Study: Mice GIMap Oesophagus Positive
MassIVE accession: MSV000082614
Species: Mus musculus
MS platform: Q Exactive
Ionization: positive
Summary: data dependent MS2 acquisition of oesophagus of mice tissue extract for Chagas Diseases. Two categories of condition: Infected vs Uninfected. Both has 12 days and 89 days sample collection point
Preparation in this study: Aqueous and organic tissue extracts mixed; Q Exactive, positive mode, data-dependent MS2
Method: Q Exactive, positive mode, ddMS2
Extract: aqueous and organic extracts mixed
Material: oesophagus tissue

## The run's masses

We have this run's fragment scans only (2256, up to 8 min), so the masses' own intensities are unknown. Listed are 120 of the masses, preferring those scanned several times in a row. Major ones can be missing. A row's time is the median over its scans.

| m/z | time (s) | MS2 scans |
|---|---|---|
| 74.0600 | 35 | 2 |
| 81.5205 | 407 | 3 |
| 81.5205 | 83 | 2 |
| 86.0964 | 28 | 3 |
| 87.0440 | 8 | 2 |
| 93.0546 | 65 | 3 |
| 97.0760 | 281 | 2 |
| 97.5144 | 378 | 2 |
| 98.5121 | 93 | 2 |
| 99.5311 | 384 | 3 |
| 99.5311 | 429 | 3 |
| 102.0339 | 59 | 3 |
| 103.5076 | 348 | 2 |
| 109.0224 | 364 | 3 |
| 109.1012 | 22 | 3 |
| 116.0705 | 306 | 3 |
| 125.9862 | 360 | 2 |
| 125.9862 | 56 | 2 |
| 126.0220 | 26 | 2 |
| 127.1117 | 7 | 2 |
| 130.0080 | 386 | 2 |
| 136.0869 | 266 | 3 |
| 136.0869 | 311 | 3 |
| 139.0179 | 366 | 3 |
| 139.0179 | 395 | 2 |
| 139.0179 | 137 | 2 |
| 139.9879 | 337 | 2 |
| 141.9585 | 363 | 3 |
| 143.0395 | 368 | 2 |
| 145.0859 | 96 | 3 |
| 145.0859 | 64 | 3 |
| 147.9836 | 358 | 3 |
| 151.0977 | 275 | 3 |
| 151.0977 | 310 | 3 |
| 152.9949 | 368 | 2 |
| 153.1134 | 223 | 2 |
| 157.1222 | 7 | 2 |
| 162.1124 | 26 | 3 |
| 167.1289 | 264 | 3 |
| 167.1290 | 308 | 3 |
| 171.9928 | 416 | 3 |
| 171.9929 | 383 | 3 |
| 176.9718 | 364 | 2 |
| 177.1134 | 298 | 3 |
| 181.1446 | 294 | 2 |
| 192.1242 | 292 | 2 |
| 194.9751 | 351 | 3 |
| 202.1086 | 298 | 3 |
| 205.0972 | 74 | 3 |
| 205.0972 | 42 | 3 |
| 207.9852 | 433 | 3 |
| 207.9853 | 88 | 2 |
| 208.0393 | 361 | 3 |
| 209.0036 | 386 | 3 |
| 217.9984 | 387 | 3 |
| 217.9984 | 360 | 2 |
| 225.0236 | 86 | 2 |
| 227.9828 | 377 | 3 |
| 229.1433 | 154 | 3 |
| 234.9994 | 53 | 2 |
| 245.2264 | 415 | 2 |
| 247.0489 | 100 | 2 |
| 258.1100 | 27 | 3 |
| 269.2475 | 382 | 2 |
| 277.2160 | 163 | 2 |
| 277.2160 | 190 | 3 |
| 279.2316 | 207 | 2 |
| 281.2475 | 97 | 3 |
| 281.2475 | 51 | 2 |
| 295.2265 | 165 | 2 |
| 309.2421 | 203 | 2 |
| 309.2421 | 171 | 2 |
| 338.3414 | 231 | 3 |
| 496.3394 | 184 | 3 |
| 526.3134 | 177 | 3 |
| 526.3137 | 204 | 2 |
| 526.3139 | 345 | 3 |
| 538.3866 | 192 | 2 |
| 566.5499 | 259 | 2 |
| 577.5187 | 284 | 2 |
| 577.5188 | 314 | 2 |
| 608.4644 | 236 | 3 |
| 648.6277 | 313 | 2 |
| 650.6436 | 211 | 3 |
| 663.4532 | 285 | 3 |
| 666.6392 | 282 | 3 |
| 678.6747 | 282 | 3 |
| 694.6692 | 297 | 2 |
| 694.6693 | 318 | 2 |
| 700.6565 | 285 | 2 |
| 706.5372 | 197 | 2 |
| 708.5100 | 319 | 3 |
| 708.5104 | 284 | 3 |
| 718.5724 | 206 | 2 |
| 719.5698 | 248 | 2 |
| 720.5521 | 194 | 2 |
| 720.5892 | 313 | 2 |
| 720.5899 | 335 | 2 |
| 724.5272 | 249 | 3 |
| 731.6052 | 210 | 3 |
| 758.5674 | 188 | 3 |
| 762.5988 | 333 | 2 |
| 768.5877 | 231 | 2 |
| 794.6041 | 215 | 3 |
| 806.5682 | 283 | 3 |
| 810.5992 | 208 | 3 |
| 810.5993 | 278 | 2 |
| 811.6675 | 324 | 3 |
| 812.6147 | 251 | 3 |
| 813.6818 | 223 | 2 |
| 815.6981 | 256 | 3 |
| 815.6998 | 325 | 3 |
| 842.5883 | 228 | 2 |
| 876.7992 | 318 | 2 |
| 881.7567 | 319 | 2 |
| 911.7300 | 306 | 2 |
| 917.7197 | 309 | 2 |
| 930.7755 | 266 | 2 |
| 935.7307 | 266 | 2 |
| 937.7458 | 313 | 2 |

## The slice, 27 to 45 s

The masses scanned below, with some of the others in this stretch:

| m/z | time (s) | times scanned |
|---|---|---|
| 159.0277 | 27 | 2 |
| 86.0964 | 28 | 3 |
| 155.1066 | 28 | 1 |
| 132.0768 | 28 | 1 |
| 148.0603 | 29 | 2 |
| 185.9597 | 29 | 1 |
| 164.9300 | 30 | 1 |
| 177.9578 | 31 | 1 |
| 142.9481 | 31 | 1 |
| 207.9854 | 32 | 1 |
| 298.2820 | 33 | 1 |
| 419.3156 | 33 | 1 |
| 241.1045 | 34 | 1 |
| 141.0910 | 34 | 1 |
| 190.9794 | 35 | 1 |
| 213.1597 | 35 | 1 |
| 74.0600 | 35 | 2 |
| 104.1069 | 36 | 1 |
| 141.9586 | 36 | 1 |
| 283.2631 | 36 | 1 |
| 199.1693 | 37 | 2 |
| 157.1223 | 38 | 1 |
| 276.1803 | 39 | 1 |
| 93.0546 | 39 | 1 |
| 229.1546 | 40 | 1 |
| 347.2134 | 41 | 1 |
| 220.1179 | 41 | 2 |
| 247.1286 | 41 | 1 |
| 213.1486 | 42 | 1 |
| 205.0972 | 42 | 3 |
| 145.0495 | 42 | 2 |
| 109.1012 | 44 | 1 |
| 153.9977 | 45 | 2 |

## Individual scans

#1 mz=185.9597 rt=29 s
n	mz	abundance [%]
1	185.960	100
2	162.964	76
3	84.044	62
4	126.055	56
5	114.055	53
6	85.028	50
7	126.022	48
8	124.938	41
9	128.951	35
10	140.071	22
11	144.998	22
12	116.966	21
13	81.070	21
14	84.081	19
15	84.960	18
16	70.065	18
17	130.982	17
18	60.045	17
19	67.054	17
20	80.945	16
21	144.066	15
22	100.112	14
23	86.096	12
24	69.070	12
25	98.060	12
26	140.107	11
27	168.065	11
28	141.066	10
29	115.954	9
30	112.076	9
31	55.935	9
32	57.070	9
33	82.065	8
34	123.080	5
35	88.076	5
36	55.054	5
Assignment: Unassigned.

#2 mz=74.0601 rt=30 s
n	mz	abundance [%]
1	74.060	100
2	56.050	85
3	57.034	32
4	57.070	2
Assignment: C3H8NO+; most likely C3H7NO as [M+H]+. No structure assigned.
Ranked candidates for C3H7NO [M+H]+: Aminoacetone, CC(=O)CN (32%); none of these (68%)
Peaks: m/z 56.050 C3H6N+ loss of H2O; m/z 57.034 C3H5O+ loss of NH3; m/z 74.060 precursor

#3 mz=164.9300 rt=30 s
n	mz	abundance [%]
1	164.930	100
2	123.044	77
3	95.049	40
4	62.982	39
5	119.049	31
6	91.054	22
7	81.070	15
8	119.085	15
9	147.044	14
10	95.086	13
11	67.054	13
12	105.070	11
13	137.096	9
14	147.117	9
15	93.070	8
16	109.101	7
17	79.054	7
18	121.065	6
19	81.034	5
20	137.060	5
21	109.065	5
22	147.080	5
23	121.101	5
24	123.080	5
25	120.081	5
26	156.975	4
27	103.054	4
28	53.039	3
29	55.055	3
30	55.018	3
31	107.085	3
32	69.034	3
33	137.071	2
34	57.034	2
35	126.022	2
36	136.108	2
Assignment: Unknown.

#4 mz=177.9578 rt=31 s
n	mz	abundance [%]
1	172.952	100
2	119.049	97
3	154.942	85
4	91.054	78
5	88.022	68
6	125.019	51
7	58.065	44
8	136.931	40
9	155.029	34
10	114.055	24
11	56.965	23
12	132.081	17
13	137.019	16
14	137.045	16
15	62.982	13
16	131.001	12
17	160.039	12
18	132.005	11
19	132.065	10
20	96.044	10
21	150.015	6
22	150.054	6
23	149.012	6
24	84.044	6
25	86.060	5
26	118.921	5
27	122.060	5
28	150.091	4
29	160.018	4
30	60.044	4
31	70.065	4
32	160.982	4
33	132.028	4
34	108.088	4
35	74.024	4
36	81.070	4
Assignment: Not annotated.

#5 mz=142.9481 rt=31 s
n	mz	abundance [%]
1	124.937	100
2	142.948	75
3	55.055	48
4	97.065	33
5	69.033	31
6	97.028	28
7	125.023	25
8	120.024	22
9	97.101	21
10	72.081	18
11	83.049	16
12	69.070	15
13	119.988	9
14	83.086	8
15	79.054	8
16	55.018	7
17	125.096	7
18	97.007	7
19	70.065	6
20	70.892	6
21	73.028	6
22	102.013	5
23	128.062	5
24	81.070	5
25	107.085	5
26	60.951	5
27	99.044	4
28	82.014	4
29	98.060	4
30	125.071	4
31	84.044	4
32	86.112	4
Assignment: Mass differences fit H2O to 124.937.

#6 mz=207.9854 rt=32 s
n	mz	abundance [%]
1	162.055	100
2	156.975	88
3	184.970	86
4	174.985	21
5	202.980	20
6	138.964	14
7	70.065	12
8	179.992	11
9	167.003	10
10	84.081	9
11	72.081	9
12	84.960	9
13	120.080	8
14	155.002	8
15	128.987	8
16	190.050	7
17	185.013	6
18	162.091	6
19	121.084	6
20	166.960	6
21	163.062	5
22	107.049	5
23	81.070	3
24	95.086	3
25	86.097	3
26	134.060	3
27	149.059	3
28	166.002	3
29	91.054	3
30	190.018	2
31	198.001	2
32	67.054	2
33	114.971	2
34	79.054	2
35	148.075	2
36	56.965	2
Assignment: Likely inorganic or metal-containing ion. This scan alone may not settle the call.

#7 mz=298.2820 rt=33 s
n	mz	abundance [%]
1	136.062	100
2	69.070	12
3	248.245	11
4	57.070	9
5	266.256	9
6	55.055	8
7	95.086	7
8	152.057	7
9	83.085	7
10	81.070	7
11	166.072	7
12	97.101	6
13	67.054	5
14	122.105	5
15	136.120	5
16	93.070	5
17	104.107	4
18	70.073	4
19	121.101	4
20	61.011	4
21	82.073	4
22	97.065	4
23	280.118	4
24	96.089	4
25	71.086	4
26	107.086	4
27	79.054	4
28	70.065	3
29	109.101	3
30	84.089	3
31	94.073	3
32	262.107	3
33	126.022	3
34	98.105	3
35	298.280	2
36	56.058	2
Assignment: Tentative composition C19H37O2+. The selected precursor is its M+1 isotope peak.

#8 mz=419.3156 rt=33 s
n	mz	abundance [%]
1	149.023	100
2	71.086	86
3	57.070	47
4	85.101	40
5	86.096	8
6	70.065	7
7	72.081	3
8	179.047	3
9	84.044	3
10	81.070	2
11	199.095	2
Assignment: Fragments with one fitting formula: 86.096 C5H12N+, 85.101 C6H13+, 71.086 C5H11+, 70.065 C4H8N+, 57.070 C4H9+.

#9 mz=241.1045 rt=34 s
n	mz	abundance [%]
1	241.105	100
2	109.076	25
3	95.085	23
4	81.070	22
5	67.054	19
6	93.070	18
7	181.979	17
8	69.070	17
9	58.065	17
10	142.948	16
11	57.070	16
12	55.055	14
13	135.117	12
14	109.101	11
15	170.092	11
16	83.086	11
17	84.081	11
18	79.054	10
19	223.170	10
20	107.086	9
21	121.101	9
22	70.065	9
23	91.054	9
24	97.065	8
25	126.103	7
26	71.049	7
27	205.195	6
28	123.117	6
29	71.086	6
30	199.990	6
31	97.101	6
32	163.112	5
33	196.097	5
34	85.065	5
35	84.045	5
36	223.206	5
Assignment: Ranked ion formulas (unconfirmed): C8H13N6O3+ 0.10. Fragments with one fitting formula: 170.092 C7H12N3O2+, 126.103 C6H12N3+, 109.101 C8H13+, 109.076 C6H9N2+, 97.101 C7H13+, 97.065 C6H9O+, 95.085 C7H11+, 91.054 C7H7+, 85.065 C5H9O+, 84.081 C5H10N+, 84.045 C4H6NO+, 83.086 C6H11+, 81.070 C6H9+, 79.054 C6H7+, 71.086 C5H11+, 71.049 C4H7O+, 70.065 C4H8N+, 69.070 C5H9+, 67.054 C5H7+, 58.065 C3H8N+, 57.070 C4H9+, 55.055 C4H7+. Possible markers: 91.054 (benzyl or tropylium), 84.081 (lysine or pipecolate immonium), 84.045 (glutamate or glutamine fragment).

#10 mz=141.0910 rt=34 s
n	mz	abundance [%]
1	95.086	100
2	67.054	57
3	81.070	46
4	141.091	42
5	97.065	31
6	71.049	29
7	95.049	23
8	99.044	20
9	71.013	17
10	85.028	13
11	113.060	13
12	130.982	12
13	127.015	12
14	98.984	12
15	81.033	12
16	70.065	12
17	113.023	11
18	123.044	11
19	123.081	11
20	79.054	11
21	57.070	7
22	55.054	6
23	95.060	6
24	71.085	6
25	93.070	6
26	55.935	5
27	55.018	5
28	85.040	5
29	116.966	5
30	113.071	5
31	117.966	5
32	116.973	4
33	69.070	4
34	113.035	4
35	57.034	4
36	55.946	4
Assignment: Mass differences fit C3H6 to 99.044, CH2O2 to 95.086, C2H6O to 95.049, C2H4O2 to 81.070. Fragments with one fitting formula: 123.081 C8H11O+, 113.060 C6H9O2+, 99.044 C5H7O2+, 97.065 C6H9O+, 95.086 C7H11+, 95.060 C5H7N2+, 95.049 C6H7O+, 93.070 C7H9+, 85.040 C3H5N2O+, 85.028 C4H5O2+, 81.070 C6H9+, 81.033 C5H5O+, 79.054 C6H7+, 71.085 C5H11+, 71.049 C4H7O+, 71.013 C3H3O2+, 70.065 C4H8N+, 67.054 C5H7+, 57.070 C4H9+, 55.054 C4H7+, 55.018 C3H3O+.

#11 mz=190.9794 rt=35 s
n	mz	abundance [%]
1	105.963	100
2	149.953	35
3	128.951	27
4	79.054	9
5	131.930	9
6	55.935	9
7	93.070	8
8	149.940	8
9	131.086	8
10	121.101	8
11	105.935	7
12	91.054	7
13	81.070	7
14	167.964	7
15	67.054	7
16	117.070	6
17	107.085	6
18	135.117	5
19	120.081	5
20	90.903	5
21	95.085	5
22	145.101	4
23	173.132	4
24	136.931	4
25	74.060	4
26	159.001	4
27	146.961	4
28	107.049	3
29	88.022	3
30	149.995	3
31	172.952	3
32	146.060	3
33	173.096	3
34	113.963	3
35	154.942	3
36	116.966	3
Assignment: Likely inorganic or metal-containing ion. This scan alone may not settle the call.

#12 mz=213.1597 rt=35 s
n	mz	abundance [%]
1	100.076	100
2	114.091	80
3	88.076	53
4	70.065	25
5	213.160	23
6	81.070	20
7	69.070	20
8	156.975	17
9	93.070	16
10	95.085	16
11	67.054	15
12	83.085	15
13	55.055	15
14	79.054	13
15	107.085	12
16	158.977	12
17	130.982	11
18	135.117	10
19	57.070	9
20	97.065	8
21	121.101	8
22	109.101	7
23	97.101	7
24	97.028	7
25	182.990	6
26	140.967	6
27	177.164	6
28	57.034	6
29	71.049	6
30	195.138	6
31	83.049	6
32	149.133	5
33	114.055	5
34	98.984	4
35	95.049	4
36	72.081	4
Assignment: Tentative composition C11H21N2O2+. This scan alone may not settle the call.
Peaks: m/z 55.055 C4H7+; m/z 57.034 C3H5O+; m/z 57.070 C4H9+; m/z 67.054 C5H7+; m/z 69.070 C5H9+; m/z 70.065 C4H8N+; m/z 71.049 C4H7O+; m/z 72.081 C4H10N+; m/z 79.054 C6H7+; m/z 81.070 C6H9+; m/z 83.049 C5H7O+; m/z 83.085 C6H11+; m/z 88.076 C4H10NO+; m/z 93.070 C7H9+; m/z 95.049 C6H7O+; m/z 95.085 C7H11+; m/z 97.028 C5H5O2+; m/z 97.065 C6H9O+; m/z 97.101 C7H13+; m/z 100.076 C5H10NO+; m/z 107.085 C8H11+; m/z 109.101 C8H13+; m/z 114.055 C5H8NO2+ loss of C6H13N; m/z 114.091 C6H12NO+ loss of C5H9NO; m/z 121.101 C9H13+ loss of C2H8N2O2; m/z 135.117 C10H15+ loss of CH6N2O2; m/z 213.160 precursor

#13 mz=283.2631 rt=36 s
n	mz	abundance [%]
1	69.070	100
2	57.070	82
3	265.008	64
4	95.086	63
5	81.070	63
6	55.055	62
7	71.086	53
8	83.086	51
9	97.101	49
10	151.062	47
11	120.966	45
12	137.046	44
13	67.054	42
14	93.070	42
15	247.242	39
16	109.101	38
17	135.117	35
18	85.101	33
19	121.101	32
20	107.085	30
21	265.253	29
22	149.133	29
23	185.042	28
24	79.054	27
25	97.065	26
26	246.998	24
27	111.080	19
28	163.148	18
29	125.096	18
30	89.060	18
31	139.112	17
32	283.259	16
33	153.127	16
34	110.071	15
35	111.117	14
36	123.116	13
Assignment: Ion formula C18H35O2+; adduct and structure open.
Peaks: m/z 55.055 C4H7+; m/z 57.070 C4H9+; m/z 67.054 C5H7+; m/z 69.070 C5H9+; m/z 71.086 C5H11+; m/z 79.054 C6H7+; m/z 81.070 C6H9+; m/z 83.086 C6H11+; m/z 85.101 C6H13+; m/z 93.070 C7H9+; m/z 95.086 C7H11+; m/z 97.065 C6H9O+; m/z 97.101 C7H13+; m/z 107.085 C8H11+; m/z 109.101 C8H13+; m/z 111.080 C7H11O+; m/z 111.117 C8H15+; m/z 121.101 C9H13+; m/z 123.116 C9H15+; m/z 125.096 C8H13O+; m/z 135.117 C10H15+; m/z 139.112 C9H15O+; m/z 149.133 C11H17+; m/z 153.127 C10H17O+; m/z 247.242 C18H31+ loss of 2 H2O; m/z 265.253 C18H33O+ loss of H2O

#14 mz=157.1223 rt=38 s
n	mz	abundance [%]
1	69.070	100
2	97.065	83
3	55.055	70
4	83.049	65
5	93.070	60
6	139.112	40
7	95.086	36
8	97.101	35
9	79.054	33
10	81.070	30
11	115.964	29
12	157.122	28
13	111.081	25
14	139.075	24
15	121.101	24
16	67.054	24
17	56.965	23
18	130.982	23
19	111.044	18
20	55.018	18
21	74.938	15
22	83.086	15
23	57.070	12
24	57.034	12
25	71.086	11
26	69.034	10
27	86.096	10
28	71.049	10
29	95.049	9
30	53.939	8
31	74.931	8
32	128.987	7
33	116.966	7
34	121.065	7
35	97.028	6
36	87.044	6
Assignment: Mass differences fit H2O to 139.112, 2 H2O to 121.101, C2H6O to 111.081, C2H4O2 to 97.101. Fragments with one fitting formula: 139.112 C9H15O+, 111.081 C7H11O+, 97.101 C7H13+, 97.065 C6H9O+, 95.086 C7H11+, 87.044 C4H7O2+, 86.096 C5H12N+, 83.086 C6H11+, 83.049 C5H7O+, 81.070 C6H9+, 71.086 C5H11+, 71.049 C4H7O+, 69.070 C5H9+, 69.034 C4H5O+, 67.054 C5H7+, 57.070 C4H9+, 57.034 C3H5O+, 55.055 C4H7+, 55.018 C3H3O+.

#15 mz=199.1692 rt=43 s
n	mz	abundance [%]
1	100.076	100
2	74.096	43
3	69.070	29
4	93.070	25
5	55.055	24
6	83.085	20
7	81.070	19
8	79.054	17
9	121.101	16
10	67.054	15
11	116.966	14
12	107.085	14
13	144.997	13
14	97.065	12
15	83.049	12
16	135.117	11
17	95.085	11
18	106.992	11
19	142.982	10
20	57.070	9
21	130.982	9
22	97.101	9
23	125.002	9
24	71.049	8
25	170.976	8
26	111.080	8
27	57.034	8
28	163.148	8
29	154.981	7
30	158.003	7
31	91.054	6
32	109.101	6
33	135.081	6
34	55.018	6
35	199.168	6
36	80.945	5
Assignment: C12H23O2+; most likely C12H22O2 as [M+H]+. No structure assigned.
Peaks: m/z 55.018 C3H3O+; m/z 55.055 C4H7+; m/z 57.034 C3H5O+; m/z 57.070 C4H9+; m/z 67.054 C5H7+; m/z 69.070 C5H9+; m/z 71.049 C4H7O+; m/z 79.054 C6H7+; m/z 81.070 C6H9+; m/z 83.049 C5H7O+; m/z 83.085 C6H11+; m/z 91.054 C7H7+; m/z 93.070 C7H9+; m/z 95.085 C7H11+; m/z 97.065 C6H9O+; m/z 97.101 C7H13+; m/z 107.085 C8H11+; m/z 109.101 C8H13+ loss of C4H10O2; m/z 111.080 C7H11O+ loss of C5H12O; m/z 121.101 C9H13+; m/z 135.117 C10H15+; m/z 163.148 C12H19+ loss of 2 H2O; m/z 199.168 precursor

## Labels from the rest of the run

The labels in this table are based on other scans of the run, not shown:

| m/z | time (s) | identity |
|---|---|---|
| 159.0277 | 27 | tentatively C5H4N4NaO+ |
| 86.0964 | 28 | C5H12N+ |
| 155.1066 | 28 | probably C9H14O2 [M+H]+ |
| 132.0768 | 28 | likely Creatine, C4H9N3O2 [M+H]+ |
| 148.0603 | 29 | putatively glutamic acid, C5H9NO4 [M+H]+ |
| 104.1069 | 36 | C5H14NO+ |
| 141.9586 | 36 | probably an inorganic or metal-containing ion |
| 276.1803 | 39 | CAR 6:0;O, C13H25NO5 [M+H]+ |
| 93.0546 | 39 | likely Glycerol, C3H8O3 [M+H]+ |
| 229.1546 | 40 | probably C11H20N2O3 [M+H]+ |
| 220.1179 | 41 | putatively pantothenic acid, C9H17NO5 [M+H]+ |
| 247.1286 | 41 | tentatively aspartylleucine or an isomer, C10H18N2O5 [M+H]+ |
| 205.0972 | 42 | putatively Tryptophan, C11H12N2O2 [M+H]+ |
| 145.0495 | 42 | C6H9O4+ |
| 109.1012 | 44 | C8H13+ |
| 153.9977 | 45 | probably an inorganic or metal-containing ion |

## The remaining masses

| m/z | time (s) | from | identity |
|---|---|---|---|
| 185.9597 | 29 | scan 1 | unknown |
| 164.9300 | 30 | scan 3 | unknown |
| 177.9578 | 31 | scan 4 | unknown |
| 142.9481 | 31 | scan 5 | unknown |
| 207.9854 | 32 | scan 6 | probably an inorganic or metal-containing ion |
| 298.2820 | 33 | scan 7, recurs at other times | perhaps an isotope peak of C19H37O2+ (perhaps background, or a peak's tail) |
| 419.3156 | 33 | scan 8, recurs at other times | unknown (perhaps background, or a peak's tail) |
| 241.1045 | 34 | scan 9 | unknown |
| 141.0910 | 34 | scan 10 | unknown |
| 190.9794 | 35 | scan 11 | probably an inorganic or metal-containing ion |
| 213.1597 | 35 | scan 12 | tentatively C11H21N2O2+ |
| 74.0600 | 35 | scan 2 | probably C3H7NO [M+H]+ |
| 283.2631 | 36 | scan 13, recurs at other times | C18H35O2+ (perhaps background, or a peak's tail) |
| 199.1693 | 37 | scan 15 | probably C12H22O2 [M+H]+ |
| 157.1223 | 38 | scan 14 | unknown |
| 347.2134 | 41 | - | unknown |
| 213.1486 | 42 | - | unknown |